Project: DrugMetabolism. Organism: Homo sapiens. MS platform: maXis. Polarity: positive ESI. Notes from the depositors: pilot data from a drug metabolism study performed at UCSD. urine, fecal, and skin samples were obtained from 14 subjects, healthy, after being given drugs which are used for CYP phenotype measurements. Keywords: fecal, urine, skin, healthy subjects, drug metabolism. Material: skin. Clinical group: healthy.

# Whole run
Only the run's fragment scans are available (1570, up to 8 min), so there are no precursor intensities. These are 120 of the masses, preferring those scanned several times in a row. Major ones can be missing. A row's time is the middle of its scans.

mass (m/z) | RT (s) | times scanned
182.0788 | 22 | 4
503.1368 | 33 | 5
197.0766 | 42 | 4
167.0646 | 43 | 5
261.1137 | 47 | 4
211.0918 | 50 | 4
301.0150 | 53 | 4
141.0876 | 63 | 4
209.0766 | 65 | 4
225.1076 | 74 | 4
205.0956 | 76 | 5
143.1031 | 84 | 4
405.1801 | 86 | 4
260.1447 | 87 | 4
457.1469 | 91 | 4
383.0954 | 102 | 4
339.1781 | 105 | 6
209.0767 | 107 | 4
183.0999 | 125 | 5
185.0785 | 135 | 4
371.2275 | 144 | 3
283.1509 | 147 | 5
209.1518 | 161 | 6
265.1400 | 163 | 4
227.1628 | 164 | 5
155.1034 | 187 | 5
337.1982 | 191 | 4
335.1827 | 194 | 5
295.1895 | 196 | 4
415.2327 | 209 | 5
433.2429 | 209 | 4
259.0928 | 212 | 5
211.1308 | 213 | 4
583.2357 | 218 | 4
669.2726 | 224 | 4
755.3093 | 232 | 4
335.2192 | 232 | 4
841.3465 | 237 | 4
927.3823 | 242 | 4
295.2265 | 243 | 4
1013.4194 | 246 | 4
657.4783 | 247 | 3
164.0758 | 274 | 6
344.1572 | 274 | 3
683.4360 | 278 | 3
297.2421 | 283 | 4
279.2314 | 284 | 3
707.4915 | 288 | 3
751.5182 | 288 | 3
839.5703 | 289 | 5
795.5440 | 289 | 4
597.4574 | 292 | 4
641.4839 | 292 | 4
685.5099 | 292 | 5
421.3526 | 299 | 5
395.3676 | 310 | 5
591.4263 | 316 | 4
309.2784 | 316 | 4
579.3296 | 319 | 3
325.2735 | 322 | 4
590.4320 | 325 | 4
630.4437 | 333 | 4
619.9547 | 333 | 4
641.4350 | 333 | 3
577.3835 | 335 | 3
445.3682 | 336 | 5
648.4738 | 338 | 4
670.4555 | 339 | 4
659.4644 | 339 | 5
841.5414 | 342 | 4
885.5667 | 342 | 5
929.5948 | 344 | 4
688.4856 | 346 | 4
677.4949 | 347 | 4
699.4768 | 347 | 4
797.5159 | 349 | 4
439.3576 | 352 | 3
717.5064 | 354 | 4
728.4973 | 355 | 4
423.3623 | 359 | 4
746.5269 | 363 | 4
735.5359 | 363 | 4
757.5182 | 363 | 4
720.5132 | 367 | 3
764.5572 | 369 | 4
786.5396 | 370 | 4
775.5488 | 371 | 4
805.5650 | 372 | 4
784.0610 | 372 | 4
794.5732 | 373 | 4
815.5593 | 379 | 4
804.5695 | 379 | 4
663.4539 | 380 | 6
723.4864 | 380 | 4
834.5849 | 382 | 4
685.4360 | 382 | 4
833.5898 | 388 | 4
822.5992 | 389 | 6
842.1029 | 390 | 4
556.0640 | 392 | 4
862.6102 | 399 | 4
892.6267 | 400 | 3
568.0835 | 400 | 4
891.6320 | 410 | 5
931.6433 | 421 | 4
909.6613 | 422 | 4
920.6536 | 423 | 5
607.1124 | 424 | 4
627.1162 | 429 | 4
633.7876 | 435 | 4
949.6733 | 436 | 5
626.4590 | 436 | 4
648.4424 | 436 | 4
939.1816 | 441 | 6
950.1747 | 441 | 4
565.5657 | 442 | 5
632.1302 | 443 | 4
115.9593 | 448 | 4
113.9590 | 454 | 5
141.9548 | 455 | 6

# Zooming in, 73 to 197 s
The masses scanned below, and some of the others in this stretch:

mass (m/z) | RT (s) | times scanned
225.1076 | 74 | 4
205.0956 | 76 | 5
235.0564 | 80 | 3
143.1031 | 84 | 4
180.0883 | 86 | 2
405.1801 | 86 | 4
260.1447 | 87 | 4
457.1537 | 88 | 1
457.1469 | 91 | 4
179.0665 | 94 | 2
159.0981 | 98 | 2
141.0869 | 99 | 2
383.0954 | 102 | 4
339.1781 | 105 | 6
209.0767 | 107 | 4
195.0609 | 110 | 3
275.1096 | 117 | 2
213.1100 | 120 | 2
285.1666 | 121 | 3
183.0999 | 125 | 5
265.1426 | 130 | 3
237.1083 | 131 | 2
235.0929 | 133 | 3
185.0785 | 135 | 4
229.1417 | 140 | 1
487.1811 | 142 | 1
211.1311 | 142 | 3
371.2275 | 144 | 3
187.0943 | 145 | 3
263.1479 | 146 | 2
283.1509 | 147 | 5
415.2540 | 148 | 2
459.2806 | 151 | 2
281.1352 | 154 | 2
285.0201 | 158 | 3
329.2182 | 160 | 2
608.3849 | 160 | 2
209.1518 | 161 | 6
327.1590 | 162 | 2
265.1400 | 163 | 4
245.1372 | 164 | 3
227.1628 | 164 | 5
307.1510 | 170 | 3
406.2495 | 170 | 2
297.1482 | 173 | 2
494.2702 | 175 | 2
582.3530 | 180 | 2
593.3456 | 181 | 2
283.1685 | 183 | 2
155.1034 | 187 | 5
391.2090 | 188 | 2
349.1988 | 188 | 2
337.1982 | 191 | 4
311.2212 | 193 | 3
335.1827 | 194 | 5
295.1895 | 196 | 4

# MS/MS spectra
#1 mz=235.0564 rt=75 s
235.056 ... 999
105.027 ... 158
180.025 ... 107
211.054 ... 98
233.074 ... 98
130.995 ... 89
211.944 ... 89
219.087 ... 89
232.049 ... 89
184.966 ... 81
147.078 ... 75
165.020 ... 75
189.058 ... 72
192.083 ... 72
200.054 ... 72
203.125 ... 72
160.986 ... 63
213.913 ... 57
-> The ion is C10H12NaO5+. This ion alone may not settle the call.

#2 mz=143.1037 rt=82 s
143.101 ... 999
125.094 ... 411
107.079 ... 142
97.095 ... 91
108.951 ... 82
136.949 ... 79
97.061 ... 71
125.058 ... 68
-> Mass differences fit C2H6O to 97.061.

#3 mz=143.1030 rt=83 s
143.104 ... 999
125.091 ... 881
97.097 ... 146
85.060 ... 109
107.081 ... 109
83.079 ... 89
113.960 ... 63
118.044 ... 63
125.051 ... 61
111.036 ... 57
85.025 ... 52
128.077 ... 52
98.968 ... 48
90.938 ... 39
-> Tentative composition C6H16NaO2+. This ion alone may not settle the call.

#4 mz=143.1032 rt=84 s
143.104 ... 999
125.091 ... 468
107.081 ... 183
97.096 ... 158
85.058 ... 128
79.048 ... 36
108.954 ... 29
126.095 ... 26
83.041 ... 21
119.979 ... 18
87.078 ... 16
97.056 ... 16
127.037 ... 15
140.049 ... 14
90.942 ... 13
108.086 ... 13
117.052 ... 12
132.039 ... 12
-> Tentative composition C6H16NaO2+. This ion alone may not settle the call.
Assigned peaks: m/z 125.091 C6H14NaO+ (loss of H2O); m/z 143.104 C6H16NaO2+ precursor

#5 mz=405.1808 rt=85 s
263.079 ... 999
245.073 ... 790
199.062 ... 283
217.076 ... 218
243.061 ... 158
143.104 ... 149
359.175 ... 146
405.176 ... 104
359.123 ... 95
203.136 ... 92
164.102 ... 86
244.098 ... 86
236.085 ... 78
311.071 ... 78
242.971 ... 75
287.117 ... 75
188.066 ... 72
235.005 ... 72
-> Tentative composition C24H25N2O4+. This scan alone may not settle the call.
Assigned peaks: m/z 217.076 C15H9N2+ (loss of C9H16O4); m/z 244.098 C14H14NO3+ (loss of C10H11NO); m/z 263.079 C16H11N2O2+ (loss of C8H14O2); m/z 287.117 C19H15N2O+ (loss of C5H10O3); m/z 359.123 C23H19O4+ (loss of CH6N2); m/z 359.175 C23H23N2O2+ (loss of CH2O2); m/z 405.176 C24H25N2O4+ precursor

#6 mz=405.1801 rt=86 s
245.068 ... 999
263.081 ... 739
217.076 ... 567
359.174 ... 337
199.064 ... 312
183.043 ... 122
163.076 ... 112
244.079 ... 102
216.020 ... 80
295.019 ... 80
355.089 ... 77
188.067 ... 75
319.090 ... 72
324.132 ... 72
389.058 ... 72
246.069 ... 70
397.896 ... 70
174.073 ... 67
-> Tentative composition C24H25N2O4+. This scan alone may not settle the call.
Assigned peaks: m/z 163.076 C10H11O2+; m/z 183.043 C12H7O2+; m/z 217.076 C15H9N2+ (loss of C9H16O4); m/z 245.068 C16H9N2O+ (loss of C8H16O3); m/z 263.081 C16H11N2O2+ (loss of C8H14O2); m/z 359.174 C23H23N2O2+ (loss of CH2O2)

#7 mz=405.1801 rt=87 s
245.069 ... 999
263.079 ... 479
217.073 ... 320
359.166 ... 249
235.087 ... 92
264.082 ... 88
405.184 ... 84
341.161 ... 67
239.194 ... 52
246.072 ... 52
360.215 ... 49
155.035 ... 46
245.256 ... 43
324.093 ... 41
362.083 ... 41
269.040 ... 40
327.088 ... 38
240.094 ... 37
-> Tentative composition C24H25N2O4+. This scan alone may not settle the call.
Assigned peaks: m/z 235.087 C15H11N2O+ (loss of C9H14O3); m/z 245.069 C16H9N2O+ (loss of C8H16O3); m/z 263.079 C16H11N2O2+ (loss of C8H14O2); m/z 405.184 C24H25N2O4+ precursor

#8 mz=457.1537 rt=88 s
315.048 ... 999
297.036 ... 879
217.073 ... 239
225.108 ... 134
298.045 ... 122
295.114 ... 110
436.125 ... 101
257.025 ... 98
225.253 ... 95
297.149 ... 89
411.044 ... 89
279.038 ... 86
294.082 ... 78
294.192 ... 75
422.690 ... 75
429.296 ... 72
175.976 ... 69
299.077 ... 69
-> Formula candidates: C22H25N4O5S+, score 0.10.

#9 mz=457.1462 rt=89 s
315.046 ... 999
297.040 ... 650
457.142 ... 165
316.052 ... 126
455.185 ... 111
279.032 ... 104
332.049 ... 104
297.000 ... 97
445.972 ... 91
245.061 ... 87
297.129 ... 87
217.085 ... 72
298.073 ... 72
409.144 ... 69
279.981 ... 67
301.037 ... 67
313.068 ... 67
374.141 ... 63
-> Formula candidates: C19H25N2O11+, score 0.10.

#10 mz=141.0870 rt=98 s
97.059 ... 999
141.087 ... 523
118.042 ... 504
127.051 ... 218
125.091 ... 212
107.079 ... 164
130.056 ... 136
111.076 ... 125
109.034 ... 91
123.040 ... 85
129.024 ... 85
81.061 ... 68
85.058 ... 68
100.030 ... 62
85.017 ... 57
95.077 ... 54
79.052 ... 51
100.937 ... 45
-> Tentative composition C6H14NaO2+. This scan alone may not settle the call. Much of the strong signal is not assigned to this ion.

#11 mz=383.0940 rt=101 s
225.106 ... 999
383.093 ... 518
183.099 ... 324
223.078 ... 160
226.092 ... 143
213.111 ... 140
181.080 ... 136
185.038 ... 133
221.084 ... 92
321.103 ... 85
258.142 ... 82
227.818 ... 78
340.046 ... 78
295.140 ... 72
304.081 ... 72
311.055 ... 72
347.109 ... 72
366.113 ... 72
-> Tentative composition C15H20NaO10+. This scan alone may not settle the call. Much of the strong signal is not assigned to this ion.

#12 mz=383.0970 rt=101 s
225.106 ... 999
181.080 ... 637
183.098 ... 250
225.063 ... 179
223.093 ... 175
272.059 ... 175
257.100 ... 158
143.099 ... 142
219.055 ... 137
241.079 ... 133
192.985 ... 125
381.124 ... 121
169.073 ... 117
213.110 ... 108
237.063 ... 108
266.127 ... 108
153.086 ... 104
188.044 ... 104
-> Tentative composition C15H20NaO10+. This scan alone may not settle the call.

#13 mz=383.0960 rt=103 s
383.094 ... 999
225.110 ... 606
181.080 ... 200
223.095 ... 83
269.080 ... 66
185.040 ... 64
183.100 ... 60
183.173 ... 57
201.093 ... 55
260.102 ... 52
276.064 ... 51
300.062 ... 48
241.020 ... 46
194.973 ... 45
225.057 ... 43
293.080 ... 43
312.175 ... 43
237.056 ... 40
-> Tentative composition C15H20NaO10+. This scan alone may not settle the call.

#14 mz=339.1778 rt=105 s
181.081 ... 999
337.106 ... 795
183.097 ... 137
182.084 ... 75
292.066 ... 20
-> Tentative composition C16H28NaO6+.
Assigned peaks: m/z 181.081 C8H14NaO3+ (loss of C8H14O3); m/z 183.097 C8H16NaO3+ (loss of C8H12O3)

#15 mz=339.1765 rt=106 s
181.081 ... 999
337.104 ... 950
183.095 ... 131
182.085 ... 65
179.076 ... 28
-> Tentative composition C16H28NaO6+.

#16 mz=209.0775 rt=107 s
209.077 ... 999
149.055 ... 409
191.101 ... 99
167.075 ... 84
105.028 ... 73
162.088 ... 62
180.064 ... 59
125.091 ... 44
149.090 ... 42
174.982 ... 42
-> Tentative composition C9H14NaO4+. This scan alone may not settle the call.
Assigned peaks: m/z 149.055 C7H10NaO2+ (loss of C2H4O2); m/z 209.077 C9H14NaO4+ precursor

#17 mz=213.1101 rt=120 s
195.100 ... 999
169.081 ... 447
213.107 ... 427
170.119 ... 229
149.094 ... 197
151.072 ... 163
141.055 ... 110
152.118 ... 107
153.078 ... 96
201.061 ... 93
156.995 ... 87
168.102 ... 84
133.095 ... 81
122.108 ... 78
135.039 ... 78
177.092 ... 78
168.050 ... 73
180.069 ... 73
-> The ion is C11H17O4+. This scan alone may not settle the call.
Assigned peaks: m/z 141.055 C7H9O3+ (loss of C4H8O); m/z 177.092 C11H13O2+ (loss of 2 H2O); m/z 195.100 C11H15O3+ (loss of H2O)

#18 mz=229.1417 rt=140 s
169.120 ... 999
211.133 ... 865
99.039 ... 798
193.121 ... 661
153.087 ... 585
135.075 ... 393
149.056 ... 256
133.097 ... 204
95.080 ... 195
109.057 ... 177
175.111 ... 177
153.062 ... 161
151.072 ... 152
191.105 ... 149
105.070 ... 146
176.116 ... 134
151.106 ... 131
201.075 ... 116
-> Tentative composition C12H21O4+. This ion alone may not settle the call. Much of the strong signal is not assigned to this ion.

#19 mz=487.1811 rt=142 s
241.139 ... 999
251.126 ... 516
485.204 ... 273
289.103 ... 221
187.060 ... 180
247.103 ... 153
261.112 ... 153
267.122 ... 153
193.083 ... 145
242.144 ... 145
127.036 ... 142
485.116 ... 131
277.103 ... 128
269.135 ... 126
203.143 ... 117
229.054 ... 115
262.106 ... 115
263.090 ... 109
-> Tentative composition C22H31O12+. This scan alone may not settle the call. Much of the strong signal is not assigned to this ion.

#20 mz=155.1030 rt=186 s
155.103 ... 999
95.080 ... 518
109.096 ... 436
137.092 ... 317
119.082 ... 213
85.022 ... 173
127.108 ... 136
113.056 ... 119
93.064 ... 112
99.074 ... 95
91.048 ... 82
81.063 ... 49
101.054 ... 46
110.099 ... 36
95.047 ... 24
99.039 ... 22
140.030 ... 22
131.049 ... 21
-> Mass differences fit H2O to 137.092, CO to 127.108, 2 H2O to 119.082, C3H6 to 113.056.

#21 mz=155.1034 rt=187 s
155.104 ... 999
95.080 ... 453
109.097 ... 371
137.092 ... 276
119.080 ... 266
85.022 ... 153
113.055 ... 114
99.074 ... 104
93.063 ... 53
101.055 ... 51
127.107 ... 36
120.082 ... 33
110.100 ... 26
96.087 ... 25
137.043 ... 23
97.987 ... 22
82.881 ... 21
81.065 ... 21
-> Mass differences fit H2O to 137.092, CH2O2 to 109.097.

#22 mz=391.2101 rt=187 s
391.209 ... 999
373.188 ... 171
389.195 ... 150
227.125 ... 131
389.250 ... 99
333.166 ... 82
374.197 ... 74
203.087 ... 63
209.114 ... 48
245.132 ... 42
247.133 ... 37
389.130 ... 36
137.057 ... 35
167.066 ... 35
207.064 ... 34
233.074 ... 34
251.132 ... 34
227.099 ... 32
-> Tentative composition C20H32NaO6+. This scan alone may not settle the call.

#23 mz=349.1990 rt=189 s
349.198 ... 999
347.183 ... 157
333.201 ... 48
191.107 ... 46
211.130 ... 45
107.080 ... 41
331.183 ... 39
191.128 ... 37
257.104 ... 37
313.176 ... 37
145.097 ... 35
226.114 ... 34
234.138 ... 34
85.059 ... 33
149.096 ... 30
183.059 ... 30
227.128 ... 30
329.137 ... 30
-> Tentative composition C20H29O5+. This scan alone may not settle the call.

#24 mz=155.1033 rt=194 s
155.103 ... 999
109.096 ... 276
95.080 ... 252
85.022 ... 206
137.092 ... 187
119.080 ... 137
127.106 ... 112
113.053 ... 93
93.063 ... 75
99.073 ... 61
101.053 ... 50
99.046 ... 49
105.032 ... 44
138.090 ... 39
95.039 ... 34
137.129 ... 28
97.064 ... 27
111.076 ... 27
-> Tentative composition C7H16NaO2+. This scan alone may not settle the call.

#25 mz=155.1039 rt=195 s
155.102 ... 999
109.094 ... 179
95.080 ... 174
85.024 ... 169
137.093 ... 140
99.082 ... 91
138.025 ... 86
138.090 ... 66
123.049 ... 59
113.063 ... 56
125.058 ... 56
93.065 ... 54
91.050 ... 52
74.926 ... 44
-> Tentative composition C7H16NaO2+. This scan alone may not settle the call.

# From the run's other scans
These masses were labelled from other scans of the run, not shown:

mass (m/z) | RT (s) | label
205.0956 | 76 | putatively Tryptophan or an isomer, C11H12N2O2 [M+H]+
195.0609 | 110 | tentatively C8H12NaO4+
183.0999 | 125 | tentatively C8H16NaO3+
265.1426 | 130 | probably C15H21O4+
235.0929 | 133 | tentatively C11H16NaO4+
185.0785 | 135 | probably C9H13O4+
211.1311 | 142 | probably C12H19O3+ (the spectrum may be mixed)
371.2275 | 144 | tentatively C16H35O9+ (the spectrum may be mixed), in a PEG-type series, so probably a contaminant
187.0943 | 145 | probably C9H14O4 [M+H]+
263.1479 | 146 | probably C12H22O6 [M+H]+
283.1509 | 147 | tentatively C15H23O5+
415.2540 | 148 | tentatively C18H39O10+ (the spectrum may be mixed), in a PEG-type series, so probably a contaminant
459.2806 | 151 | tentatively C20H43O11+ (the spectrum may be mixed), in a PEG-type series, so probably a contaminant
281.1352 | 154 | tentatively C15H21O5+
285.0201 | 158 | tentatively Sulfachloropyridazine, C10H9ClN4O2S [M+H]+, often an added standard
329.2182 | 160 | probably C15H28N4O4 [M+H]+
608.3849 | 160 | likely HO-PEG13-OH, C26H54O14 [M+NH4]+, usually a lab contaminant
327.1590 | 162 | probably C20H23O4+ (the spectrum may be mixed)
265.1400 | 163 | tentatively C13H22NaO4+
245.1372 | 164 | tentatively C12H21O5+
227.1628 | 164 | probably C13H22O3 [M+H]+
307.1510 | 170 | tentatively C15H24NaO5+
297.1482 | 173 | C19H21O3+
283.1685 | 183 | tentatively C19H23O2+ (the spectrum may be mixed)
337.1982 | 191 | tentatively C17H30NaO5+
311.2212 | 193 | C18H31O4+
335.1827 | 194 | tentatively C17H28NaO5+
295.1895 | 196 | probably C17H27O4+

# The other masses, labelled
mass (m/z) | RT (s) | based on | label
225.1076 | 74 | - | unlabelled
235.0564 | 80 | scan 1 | probably C10H12NaO5+
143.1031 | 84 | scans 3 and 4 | tentatively C6H16NaO2+
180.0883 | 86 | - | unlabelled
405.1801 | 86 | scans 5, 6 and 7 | tentatively C24H25N2O4+
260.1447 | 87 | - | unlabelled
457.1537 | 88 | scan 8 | unlabelled
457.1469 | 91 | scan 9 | unlabelled
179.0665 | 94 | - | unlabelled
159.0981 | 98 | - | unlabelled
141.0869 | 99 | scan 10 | tentatively C6H14NaO2+ (the spectrum may be mixed)
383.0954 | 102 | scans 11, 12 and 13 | tentatively C15H20NaO10+ (the spectrum may be mixed)
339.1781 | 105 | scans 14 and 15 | tentatively C16H28NaO6+
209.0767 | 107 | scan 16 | tentatively C9H14NaO4+
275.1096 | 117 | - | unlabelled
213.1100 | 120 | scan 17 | probably C11H17O4+
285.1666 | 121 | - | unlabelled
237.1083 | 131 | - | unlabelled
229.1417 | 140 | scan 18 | tentatively C12H21O4+ (the spectrum may be mixed)
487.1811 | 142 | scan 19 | tentatively C22H31O12+ (the spectrum may be mixed)
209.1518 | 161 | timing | probably [M+H-H2O]+ of the molecule that gives 227.1628 (C13H22O3)
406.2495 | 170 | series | likely a PEG-type polymer or detergent, one of a series 44.026 Da apart in neutral mass
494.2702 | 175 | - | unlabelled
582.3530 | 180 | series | likely a PEG-type polymer or detergent, one of a series 44.026 Da apart in neutral mass
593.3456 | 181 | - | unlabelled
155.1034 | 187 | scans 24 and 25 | tentatively C7H16NaO2+
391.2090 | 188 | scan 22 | tentatively C20H32NaO6+
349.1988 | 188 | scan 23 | tentatively C20H29O5+

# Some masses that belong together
- At 164 s, 2 masses probably come from one molecule, C13H22O3: 227.1628 [M+H]+ and 209.1518 [M+H-H2O]+.